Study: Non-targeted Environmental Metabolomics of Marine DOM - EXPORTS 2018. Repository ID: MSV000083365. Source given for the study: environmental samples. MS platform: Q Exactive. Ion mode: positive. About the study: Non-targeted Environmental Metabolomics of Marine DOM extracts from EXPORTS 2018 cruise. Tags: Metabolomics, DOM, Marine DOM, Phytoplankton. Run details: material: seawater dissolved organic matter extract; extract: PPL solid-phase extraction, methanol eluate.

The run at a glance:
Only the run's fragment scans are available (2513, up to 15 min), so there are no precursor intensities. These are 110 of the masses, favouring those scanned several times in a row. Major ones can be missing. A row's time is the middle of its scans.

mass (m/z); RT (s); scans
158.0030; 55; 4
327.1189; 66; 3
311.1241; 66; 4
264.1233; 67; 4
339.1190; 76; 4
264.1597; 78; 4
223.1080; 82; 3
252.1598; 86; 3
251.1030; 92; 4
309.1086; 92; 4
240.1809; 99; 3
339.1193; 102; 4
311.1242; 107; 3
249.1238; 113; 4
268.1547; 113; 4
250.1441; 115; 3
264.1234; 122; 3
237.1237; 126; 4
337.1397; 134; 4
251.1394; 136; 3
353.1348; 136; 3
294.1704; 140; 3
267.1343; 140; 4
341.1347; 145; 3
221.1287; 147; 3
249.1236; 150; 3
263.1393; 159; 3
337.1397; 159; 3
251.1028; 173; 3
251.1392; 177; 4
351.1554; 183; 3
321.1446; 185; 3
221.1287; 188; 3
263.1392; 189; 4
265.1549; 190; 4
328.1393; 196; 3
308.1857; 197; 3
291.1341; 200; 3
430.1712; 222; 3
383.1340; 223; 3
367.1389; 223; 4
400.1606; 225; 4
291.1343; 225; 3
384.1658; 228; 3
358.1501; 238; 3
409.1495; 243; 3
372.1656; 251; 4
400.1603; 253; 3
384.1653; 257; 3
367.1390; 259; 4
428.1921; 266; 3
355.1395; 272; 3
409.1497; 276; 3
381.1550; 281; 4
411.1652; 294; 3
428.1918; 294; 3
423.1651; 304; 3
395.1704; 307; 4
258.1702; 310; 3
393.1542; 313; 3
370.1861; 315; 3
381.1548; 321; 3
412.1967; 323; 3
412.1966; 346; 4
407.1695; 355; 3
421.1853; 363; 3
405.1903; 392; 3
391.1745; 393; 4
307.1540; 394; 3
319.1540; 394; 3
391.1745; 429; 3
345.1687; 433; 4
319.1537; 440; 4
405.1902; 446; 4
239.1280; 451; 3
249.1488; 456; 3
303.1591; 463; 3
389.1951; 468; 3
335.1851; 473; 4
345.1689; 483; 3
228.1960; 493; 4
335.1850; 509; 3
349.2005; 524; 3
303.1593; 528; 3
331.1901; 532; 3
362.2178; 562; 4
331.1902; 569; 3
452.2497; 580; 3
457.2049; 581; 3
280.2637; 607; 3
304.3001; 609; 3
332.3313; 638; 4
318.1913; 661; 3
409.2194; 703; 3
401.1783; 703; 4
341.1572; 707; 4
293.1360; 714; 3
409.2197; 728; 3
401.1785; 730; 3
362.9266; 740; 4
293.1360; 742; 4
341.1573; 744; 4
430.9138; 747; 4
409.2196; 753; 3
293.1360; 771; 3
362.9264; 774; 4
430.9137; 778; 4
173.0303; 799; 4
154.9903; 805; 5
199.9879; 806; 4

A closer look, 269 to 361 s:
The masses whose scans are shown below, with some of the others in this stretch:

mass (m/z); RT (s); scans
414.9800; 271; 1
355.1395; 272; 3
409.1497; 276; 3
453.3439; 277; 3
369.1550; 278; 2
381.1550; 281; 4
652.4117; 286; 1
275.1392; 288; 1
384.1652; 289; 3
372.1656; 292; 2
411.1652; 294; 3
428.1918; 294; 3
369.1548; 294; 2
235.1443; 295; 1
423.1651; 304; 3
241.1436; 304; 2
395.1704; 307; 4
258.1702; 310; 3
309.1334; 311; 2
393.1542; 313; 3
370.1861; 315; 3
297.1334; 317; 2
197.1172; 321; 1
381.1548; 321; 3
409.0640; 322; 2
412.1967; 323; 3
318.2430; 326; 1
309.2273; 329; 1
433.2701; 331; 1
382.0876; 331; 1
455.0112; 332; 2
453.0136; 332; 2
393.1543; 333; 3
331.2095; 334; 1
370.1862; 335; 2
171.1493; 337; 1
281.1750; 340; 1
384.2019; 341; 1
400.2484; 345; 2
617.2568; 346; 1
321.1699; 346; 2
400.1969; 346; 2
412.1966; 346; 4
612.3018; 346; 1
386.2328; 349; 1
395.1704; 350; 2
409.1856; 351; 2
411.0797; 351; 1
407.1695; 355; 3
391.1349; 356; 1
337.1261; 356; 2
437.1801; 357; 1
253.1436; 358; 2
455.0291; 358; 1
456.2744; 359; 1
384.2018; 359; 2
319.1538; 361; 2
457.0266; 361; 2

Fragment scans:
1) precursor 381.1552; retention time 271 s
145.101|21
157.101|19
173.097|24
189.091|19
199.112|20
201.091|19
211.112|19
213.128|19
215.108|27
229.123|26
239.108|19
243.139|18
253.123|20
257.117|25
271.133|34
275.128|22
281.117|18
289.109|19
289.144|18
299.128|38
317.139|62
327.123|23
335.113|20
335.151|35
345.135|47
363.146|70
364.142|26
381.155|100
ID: Ion C19H25O8+, likely [M+H]+ of C19H24O8; structure open.
Fragment ions:
- m/z 145.101 C11H13+
- m/z 157.101 C12H13+
- m/z 173.097 C12H13O+
- m/z 189.091 C12H13O2+
- m/z 199.112 C14H15O+
- m/z 201.091 C13H13O2+
- m/z 211.112 C15H15O+
- m/z 213.128 C15H17O+
- m/z 215.108 C14H15O2+
- m/z 229.123 C15H17O2+
- m/z 239.108 C16H15O2+
- m/z 243.139 C16H19O2+
- m/z 253.123 C17H17O2+
- m/z 257.117 C16H17O3+
- m/z 271.133 C17H19O3+
- m/z 275.128 C16H19O4+
- m/z 281.117 C18H17O3+
- m/z 289.144 C17H21O4+ (loss of C2H4O4)
- m/z 299.128 C18H19O4+
- m/z 317.139 C18H21O5+ (loss of CH2O2 + H2O)
- m/z 327.123 C19H19O5+ (loss of 3 H2O)
- m/z 335.113 C17H19O7+ (loss of C2H6O)
- m/z 381.155 C19H25O8+ precursor

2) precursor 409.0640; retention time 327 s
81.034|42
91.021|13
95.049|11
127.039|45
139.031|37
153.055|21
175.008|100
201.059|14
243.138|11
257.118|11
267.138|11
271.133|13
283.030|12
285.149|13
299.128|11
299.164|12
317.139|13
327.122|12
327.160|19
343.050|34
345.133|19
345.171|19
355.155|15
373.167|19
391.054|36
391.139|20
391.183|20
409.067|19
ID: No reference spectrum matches. No formula scored well. Precursor loses H2O to 391.054. Fragments with one fitting formula: 153.055 C8H9O3+, 127.039 C6H7O3+, 95.049 C6H7O+, 81.034 C5H5O+.

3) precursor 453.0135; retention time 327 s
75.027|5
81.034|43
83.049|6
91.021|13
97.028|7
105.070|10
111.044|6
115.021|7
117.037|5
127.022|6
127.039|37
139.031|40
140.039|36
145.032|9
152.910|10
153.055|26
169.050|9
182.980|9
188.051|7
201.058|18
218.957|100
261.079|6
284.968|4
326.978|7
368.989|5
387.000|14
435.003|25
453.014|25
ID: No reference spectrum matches. No formula scored well. Precursor loses H2O to 435.003. Fragments with one fitting formula: 169.050 C8H9O4+, 153.055 C8H9O3+, 127.039 C6H7O3+, 111.044 C6H7O2+, 105.070 C8H9+, 97.028 C5H5O2+, 83.049 C5H7O+, 81.034 C5H5O+.

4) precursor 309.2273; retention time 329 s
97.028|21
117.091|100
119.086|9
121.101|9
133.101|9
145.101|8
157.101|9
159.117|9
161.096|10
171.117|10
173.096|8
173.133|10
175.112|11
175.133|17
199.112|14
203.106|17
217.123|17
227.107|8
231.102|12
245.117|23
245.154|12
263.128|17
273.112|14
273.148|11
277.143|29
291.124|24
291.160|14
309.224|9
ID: Ion C15H33O6+, likely [M+H]+ of C15H32O6; structure open. Some main peaks are unassigned, so the spectrum may be mixed.

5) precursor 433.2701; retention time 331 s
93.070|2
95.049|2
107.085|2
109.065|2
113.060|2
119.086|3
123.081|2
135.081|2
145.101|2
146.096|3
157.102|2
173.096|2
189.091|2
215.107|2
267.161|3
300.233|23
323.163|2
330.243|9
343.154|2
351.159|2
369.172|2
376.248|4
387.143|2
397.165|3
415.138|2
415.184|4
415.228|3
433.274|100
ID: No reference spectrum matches. Ranked ion formulas (unconfirmed): C24H37N2O5+, score 0.39. Fragments with one fitting formula: 157.102 C12H13+, 146.096 C10H12N+, 145.101 C11H13+, 135.081 C9H11O+, 119.086 C9H11+, 113.060 C6H9O2+, 109.065 C7H9O+, 107.085 C8H11+, 95.049 C6H7O+, 93.070 C7H9+.

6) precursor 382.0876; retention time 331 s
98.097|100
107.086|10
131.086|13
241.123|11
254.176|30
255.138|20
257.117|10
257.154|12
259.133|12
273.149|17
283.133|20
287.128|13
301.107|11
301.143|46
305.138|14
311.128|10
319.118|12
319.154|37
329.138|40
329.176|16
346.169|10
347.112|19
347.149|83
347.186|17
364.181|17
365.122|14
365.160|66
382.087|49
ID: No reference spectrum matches. No formula scored well. Fragments with one fitting formula: 131.086 C10H11+, 107.086 C8H11+, 98.097 C6H12N+.

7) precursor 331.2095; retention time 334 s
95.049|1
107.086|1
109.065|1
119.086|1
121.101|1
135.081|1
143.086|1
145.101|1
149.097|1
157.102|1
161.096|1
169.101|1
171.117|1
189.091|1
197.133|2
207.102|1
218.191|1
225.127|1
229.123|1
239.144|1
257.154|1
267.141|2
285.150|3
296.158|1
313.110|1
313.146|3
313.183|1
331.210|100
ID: Comes out with scan 4, and together they fit one molecule, C15H32O6, as [M+H]+ there and [M+Na]+ here. That would make the ion C15H32NaO6+.

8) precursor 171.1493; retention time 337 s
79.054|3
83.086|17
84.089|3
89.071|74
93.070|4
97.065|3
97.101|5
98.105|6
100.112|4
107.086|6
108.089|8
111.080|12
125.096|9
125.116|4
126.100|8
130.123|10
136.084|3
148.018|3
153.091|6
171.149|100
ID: Ion C9H19N2O+, likely [M+H]+ of C9H18N2O; structure open.
Fragment ions:
- m/z 79.054 C6H7+
- m/z 83.086 C6H11+ (loss of C3H8N2O)
- m/z 89.071 C3H9N2O+ (loss of C6H10)
- m/z 93.070 C7H9+
- m/z 97.065 C6H9O+ (loss of C3H10N2)
- m/z 97.101 C7H13+ (loss of C2H6N2O)
- m/z 100.112 C6H14N+ (loss of C3H5NO)
- m/z 107.086 C8H11+
- m/z 111.080 C7H11O+ (loss of C2H8N2)
- m/z 125.096 C8H13O+ (loss of CH6N2)
- m/z 130.123 C7H16NO+ (loss of C2H3N)
- m/z 171.149 C9H19N2O+ precursor

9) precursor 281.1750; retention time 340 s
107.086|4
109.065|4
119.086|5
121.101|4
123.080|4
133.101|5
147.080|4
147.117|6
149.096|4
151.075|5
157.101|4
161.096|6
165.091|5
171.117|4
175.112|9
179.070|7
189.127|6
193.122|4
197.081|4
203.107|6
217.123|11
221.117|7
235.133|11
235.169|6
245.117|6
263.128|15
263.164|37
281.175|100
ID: Ion C16H25O4+, likely [M+H]+ of C16H24O4; structure open.
Fragment ions:
- m/z 107.086 C8H11+
- m/z 109.065 C7H9O+
- m/z 119.086 C9H11+
- m/z 133.101 C10H13+
- m/z 147.080 C10H11O+
- m/z 147.117 C11H15+
- m/z 149.096 C10H13O+
- m/z 151.075 C9H11O2+
- m/z 161.096 C11H13O+
- m/z 165.091 C10H13O2+
- m/z 171.117 C13H15+
- m/z 175.112 C12H15O+
- m/z 179.070 C10H11O3+
- m/z 189.127 C13H17O+ (loss of C3H8O3)
- m/z 193.122 C12H17O2+ (loss of C4H8O2)
- m/z 197.081 C10H13O4+ (loss of C6H12)
- m/z 203.107 C13H15O2+
- m/z 217.123 C14H17O2+
- m/z 221.117 C13H17O3+ (loss of C3H8O)
- m/z 235.133 C14H19O3+ (loss of C2H6O)
- m/z 235.169 C15H23O2+ (loss of CH2O2)
- m/z 263.164 C16H23O3+ (loss of H2O)
- m/z 281.175 C16H25O4+ precursor

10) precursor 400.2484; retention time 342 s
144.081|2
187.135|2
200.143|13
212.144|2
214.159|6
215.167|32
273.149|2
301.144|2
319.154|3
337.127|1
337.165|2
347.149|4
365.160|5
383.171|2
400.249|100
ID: Ion formula probably C24H34NO4+.
Fragment ions:
- m/z 144.081 C10H10N+
- m/z 200.143 C14H18N+
- m/z 212.144 C15H18N+
- m/z 214.159 C15H20N+
- m/z 215.167 C15H21N+•
- m/z 273.149 C17H21O3+
- m/z 301.144 C18H21O4+ (loss of C6H13N)
- m/z 400.249 C24H34NO4+ precursor

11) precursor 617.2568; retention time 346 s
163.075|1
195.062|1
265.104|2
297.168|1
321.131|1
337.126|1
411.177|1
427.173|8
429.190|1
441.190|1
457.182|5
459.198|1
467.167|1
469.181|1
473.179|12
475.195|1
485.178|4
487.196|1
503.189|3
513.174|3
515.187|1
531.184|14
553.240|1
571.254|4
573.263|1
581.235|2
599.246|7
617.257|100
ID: Ion C30H42NaO12+, likely [M+Na]+ of C30H42O12; structure open.
Fragment ions:
- m/z 163.075 C10H11O2+
- m/z 195.062 C8H12NaO4+
- m/z 265.104 C12H18NaO5+
- m/z 297.168 C14H26NaO5+
- m/z 321.131 C15H22NaO6+
- m/z 337.126 C15H22NaO7+
- m/z 411.177 C22H28NaO6+
- m/z 427.173 C22H28NaO7+
- m/z 457.182 C23H30NaO8+
- m/z 459.198 C23H32NaO8+
- m/z 467.167 C24H28NaO8+
- m/z 473.179 C23H30NaO9+
- m/z 485.178 C24H30NaO9+
- m/z 503.189 C24H32NaO10+
- m/z 513.174 C25H30NaO10+
- m/z 531.184 C25H32NaO11+ (loss of C5H10O)
- m/z 553.240 C29H38NaO9+ (loss of CH2O2 + H2O)
- m/z 571.254 C29H40NaO10+ (loss of CH2O2)
- m/z 599.246 C30H40NaO11+ (loss of H2O)
- m/z 617.257 C30H42NaO12+ precursor

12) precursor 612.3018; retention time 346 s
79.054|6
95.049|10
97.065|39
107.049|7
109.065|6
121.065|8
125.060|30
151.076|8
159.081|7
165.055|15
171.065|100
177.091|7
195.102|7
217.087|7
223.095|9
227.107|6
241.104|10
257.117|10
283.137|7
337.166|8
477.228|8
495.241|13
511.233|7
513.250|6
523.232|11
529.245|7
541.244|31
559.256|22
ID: Comes out with scan 11, and the two masses fit one molecule, C30H42O12, as [M+Na]+ there and [M+NH4]+ here. So this ion is probably C30H46NO12+.
Fragment ions:
- m/z 79.054 C6H7+
- m/z 95.049 C6H7O+
- m/z 97.065 C6H9O+
- m/z 107.049 C7H7O+
- m/z 109.065 C7H9O+
- m/z 121.065 C8H9O+
- m/z 125.060 C7H9O2+
- m/z 151.076 C9H11O2+
- m/z 159.081 C11H11O+
- m/z 165.055 C9H9O3+
- m/z 171.065 C8H11O4+
- m/z 177.091 C11H13O2+
- m/z 195.102 C11H15O3+
- m/z 217.087 C13H13O3+
- m/z 227.107 C15H15O2+
- m/z 257.117 C16H17O3+
- m/z 337.166 C18H25O6+
- m/z 477.228 C29H33O6+
- m/z 511.233 C29H35O8+
- m/z 513.250 C29H37O8+
- m/z 523.232 C30H35O8+
- m/z 529.245 C29H37O9+
- m/z 541.244 C30H37O9+
- m/z 559.256 C30H39O10+ (loss of 2 H2O + NH3)

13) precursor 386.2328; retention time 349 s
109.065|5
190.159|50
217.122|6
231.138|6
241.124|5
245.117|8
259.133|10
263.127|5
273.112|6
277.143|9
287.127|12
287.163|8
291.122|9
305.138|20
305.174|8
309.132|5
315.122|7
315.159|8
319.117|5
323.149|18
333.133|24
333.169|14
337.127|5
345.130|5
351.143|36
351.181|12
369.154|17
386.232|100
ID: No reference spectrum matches. No formula scored well. Fragments with one fitting formula: 109.065 C7H9O+.

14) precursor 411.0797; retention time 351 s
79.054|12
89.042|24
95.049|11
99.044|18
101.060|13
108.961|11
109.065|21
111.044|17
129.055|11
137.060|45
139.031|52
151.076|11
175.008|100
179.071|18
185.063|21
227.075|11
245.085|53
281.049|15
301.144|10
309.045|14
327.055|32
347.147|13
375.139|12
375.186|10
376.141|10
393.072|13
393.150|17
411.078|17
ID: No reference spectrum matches. No formula scored well. Fragments with one fitting formula: 151.076 C9H11O2+, 129.055 C6H9O3+, 111.044 C6H7O2+, 109.065 C7H9O+, 101.060 C5H9O2+, 99.044 C5H7O2+, 95.049 C6H7O+, 79.054 C6H7+.

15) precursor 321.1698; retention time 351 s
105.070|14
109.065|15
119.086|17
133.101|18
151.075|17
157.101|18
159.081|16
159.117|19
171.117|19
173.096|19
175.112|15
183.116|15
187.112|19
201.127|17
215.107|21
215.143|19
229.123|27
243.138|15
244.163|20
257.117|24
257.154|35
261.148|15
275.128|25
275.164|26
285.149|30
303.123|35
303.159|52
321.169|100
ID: Ion C18H25O5+, likely [M+H]+ of C18H24O5; structure open.
Fragment ions:
- m/z 105.070 C8H9+
- m/z 109.065 C7H9O+
- m/z 119.086 C9H11+
- m/z 133.101 C10H13+
- m/z 151.075 C9H11O2+
- m/z 157.101 C12H13+
- m/z 159.081 C11H11O+
- m/z 159.117 C12H15+
- m/z 171.117 C13H15+
- m/z 173.096 C12H13O+
- m/z 175.112 C12H15O+
- m/z 183.116 C14H15+
- m/z 187.112 C13H15O+
- m/z 201.127 C14H17O+
- m/z 215.107 C14H15O2+
- m/z 215.143 C15H19O+
- m/z 229.123 C15H17O2+ (loss of C3H8O3)
- m/z 243.138 C16H19O2+ (loss of C2H6O3)
- m/z 257.117 C16H17O3+
- m/z 257.154 C17H21O2+ (loss of CH2O2 + H2O)
- m/z 261.148 C16H21O3+ (loss of C2H4O2)
- m/z 275.128 C16H19O4+ (loss of C2H6O)
- m/z 275.164 C17H23O3+ (loss of CH2O2)
- m/z 285.149 C18H21O3+ (loss of 2 H2O)
- m/z 303.159 C18H23O4+ (loss of H2O)
- m/z 321.169 C18H25O5+ precursor

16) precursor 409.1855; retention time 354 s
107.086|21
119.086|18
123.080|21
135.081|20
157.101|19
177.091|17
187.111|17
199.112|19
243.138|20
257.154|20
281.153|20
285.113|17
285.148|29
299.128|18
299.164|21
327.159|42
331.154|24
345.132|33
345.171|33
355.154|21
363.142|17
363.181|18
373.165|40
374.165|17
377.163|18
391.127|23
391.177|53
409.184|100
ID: Ion C21H29O8+, likely [M+H]+ of C21H28O8; structure open.
Fragment ions:
- m/z 107.086 C8H11+
- m/z 119.086 C9H11+
- m/z 135.081 C9H11O+
- m/z 157.101 C12H13+
- m/z 177.091 C11H13O2+
- m/z 187.111 C13H15O+
- m/z 199.112 C14H15O+
- m/z 243.138 C16H19O2+
- m/z 257.154 C17H21O2+
- m/z 281.153 C19H21O2+
- m/z 285.148 C18H21O3+
- m/z 299.128 C18H19O4+
- m/z 299.164 C19H23O3+
- m/z 327.159 C20H23O4+
- m/z 331.154 C19H23O5+ (loss of C2H6O3)
- m/z 345.171 C20H25O5+ (loss of CH2O2 + H2O)
- m/z 355.154 C21H23O5+ (loss of 3 H2O)
- m/z 363.181 C20H27O6+ (loss of CH2O2)
- m/z 373.165 C21H25O6+ (loss of 2 H2O)
- m/z 409.184 C21H29O8+ precursor

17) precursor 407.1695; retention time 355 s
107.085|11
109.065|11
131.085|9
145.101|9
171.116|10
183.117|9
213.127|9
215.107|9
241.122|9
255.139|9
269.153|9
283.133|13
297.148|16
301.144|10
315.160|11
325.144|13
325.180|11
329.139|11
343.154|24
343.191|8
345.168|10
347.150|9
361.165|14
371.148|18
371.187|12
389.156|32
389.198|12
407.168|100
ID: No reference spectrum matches. No formula scored well. Precursor loses 2 H2O to 371.148, CH2O2 to 361.165, CH2O2 + H2O to 343.154. Fragments with one fitting formula: 171.116 C13H15+, 145.101 C11H13+, 131.085 C10H11+, 109.065 C7H9O+, 107.085 C8H11+.

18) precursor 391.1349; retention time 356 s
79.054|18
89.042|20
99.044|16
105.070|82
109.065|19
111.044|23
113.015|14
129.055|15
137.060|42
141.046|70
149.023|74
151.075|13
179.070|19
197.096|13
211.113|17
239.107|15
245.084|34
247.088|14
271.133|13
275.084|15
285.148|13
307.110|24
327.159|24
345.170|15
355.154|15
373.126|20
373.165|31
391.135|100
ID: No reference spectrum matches. No formula scored well. Fragments with one fitting formula: 129.055 C6H9O3+, 111.044 C6H7O2+, 109.065 C7H9O+, 105.070 C8H9+, 99.044 C5H7O2+, 79.054 C6H7+.

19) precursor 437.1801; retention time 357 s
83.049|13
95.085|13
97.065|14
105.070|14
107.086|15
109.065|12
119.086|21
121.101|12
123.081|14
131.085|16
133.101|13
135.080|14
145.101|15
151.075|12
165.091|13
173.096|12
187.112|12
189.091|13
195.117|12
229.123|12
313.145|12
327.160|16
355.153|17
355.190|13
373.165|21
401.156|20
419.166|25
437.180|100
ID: Ion formula probably C22H29O9+.
Fragment ions:
- m/z 83.049 C5H7O+
- m/z 95.085 C7H11+
- m/z 97.065 C6H9O+
- m/z 105.070 C8H9+
- m/z 107.086 C8H11+
- m/z 109.065 C7H9O+
- m/z 119.086 C9H11+
- m/z 131.085 C10H11+
- m/z 133.101 C10H13+
- m/z 135.080 C9H11O+
- m/z 145.101 C11H13+
- m/z 151.075 C9H11O2+
- m/z 165.091 C10H13O2+
- m/z 173.096 C12H13O+
- m/z 187.112 C13H15O+
- m/z 189.091 C12H13O2+
- m/z 195.117 C15H15+
- m/z 229.123 C15H17O2+
- m/z 313.145 C19H21O4+
- m/z 327.160 C20H23O4+
- m/z 373.165 C21H25O6+ (loss of CH2O2 + H2O)
- m/z 437.180 C22H29O9+ precursor

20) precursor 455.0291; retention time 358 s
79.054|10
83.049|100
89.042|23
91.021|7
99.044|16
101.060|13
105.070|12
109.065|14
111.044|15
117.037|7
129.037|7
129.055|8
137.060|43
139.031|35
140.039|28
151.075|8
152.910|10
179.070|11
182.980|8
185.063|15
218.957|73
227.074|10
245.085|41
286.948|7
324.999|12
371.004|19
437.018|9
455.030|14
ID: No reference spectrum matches. No formula scored well. Fragments with one fitting formula: 129.055 C6H9O3+, 111.044 C6H7O2+, 109.065 C7H9O+, 105.070 C8H9+, 101.060 C5H9O2+, 99.044 C5H7O2+, 83.049 C5H7O+, 79.054 C6H7+.

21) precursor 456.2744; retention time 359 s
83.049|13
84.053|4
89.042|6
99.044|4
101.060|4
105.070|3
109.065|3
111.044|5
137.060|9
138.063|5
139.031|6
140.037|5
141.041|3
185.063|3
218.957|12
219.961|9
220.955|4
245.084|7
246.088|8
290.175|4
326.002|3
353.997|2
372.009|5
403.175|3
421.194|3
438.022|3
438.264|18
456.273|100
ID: Ion formula probably C27H38NO5+.
Fragment ions:
- m/z 83.049 C5H7O+
- m/z 99.044 C5H7O2+
- m/z 101.060 C5H9O2+
- m/z 105.070 C8H9+
- m/z 109.065 C7H9O+
- m/z 111.044 C6H7O2+
- m/z 137.060 C8H9O2+
- m/z 141.041 C6H7NO3+•
- m/z 245.084 C17H11NO+•
- m/z 246.088 C14H14O4+•
- m/z 290.175 C17H24NO3+
- m/z 438.264 C27H36NO4+ (loss of H2O)
- m/z 456.273 C27H38NO5+ precursor

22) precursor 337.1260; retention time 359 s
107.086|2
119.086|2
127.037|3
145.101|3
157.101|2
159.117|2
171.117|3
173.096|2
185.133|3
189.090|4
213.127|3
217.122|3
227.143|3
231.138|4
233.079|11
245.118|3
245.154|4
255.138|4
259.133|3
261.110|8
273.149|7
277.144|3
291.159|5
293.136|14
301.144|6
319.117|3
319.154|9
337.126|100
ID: Probably not a sample metabolite as such: calcium adduct ion, CaC15H25N2O2S+.

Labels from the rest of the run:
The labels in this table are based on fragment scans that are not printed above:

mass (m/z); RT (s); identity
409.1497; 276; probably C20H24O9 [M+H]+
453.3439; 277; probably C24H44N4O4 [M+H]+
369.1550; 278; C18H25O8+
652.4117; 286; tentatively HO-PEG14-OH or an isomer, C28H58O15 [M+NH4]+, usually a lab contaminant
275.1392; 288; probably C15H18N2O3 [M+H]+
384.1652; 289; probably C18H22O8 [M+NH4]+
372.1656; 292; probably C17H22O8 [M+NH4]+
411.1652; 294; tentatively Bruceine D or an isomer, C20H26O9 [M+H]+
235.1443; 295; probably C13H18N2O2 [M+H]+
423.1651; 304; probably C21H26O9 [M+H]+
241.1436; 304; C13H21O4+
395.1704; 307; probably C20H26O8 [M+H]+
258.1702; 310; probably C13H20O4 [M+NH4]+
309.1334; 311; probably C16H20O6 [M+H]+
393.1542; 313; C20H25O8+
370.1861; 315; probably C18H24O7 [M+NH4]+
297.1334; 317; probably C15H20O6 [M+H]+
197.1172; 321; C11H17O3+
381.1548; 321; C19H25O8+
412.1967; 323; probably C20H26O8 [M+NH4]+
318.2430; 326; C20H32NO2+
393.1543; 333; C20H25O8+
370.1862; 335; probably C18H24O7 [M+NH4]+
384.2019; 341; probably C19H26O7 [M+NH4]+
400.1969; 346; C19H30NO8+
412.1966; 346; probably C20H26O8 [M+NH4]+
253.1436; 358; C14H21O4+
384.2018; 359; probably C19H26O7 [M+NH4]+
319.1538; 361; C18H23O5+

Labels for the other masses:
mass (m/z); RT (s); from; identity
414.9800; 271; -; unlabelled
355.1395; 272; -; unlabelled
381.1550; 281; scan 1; probably C19H24O8 [M+H]+
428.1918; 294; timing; probably [M+NH4]+ of the molecule that gives 411.1652 (tentatively Bruceine D or an isomer)
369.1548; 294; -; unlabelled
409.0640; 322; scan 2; unlabelled
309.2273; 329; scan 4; probably C15H32O6 [M+H]+ (the spectrum may be mixed)
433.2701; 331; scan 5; unlabelled
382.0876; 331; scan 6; unlabelled
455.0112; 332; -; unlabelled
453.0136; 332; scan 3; unlabelled
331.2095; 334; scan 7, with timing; probably [M+Na]+ of the molecule that gives 309.2273 (C15H32O6)
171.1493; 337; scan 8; probably C9H18N2O [M+H]+
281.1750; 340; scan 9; probably C16H24O4 [M+H]+
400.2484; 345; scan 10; tentatively C24H34NO4+
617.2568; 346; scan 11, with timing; probably [M+Na]+ of the molecule that gives 612.3018 (C30H42O12)
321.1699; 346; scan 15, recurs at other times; probably C18H24O5 [M+H]+ (perhaps background, or a peak's tail)
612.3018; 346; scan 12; probably C30H42O12 [M+NH4]+
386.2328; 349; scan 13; unlabelled
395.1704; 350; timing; probably [M+H]+ of the molecule that gives 412.1966 (C20H26O8)
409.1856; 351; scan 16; probably C21H28O8 [M+H]+
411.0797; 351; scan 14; unlabelled
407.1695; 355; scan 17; unlabelled
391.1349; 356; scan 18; unlabelled
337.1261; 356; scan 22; probably a calcium adduct ion
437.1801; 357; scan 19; tentatively C22H29O9+
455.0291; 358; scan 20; unlabelled
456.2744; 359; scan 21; tentatively C27H38NO5+
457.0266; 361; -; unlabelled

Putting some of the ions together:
- At 294 s, 2 masses probably come from one molecule, tentatively Bruceine D or an isomer (C20H26O9): 411.1652 [M+H]+ and 428.1918 [M+NH4]+.
- At 329 s, 2 masses probably come from one molecule, C15H32O6: 309.2273 [M+H]+ and 331.2095 [M+Na]+.
- At 346 s, 2 masses probably come from one molecule, C20H26O8: 412.1966 [M+NH4]+ and 395.1704 [M+H]+.
- At 346 s, 2 masses probably come from one molecule, C30H42O12: 612.3018 [M+NH4]+ and 617.2568 [M+Na]+.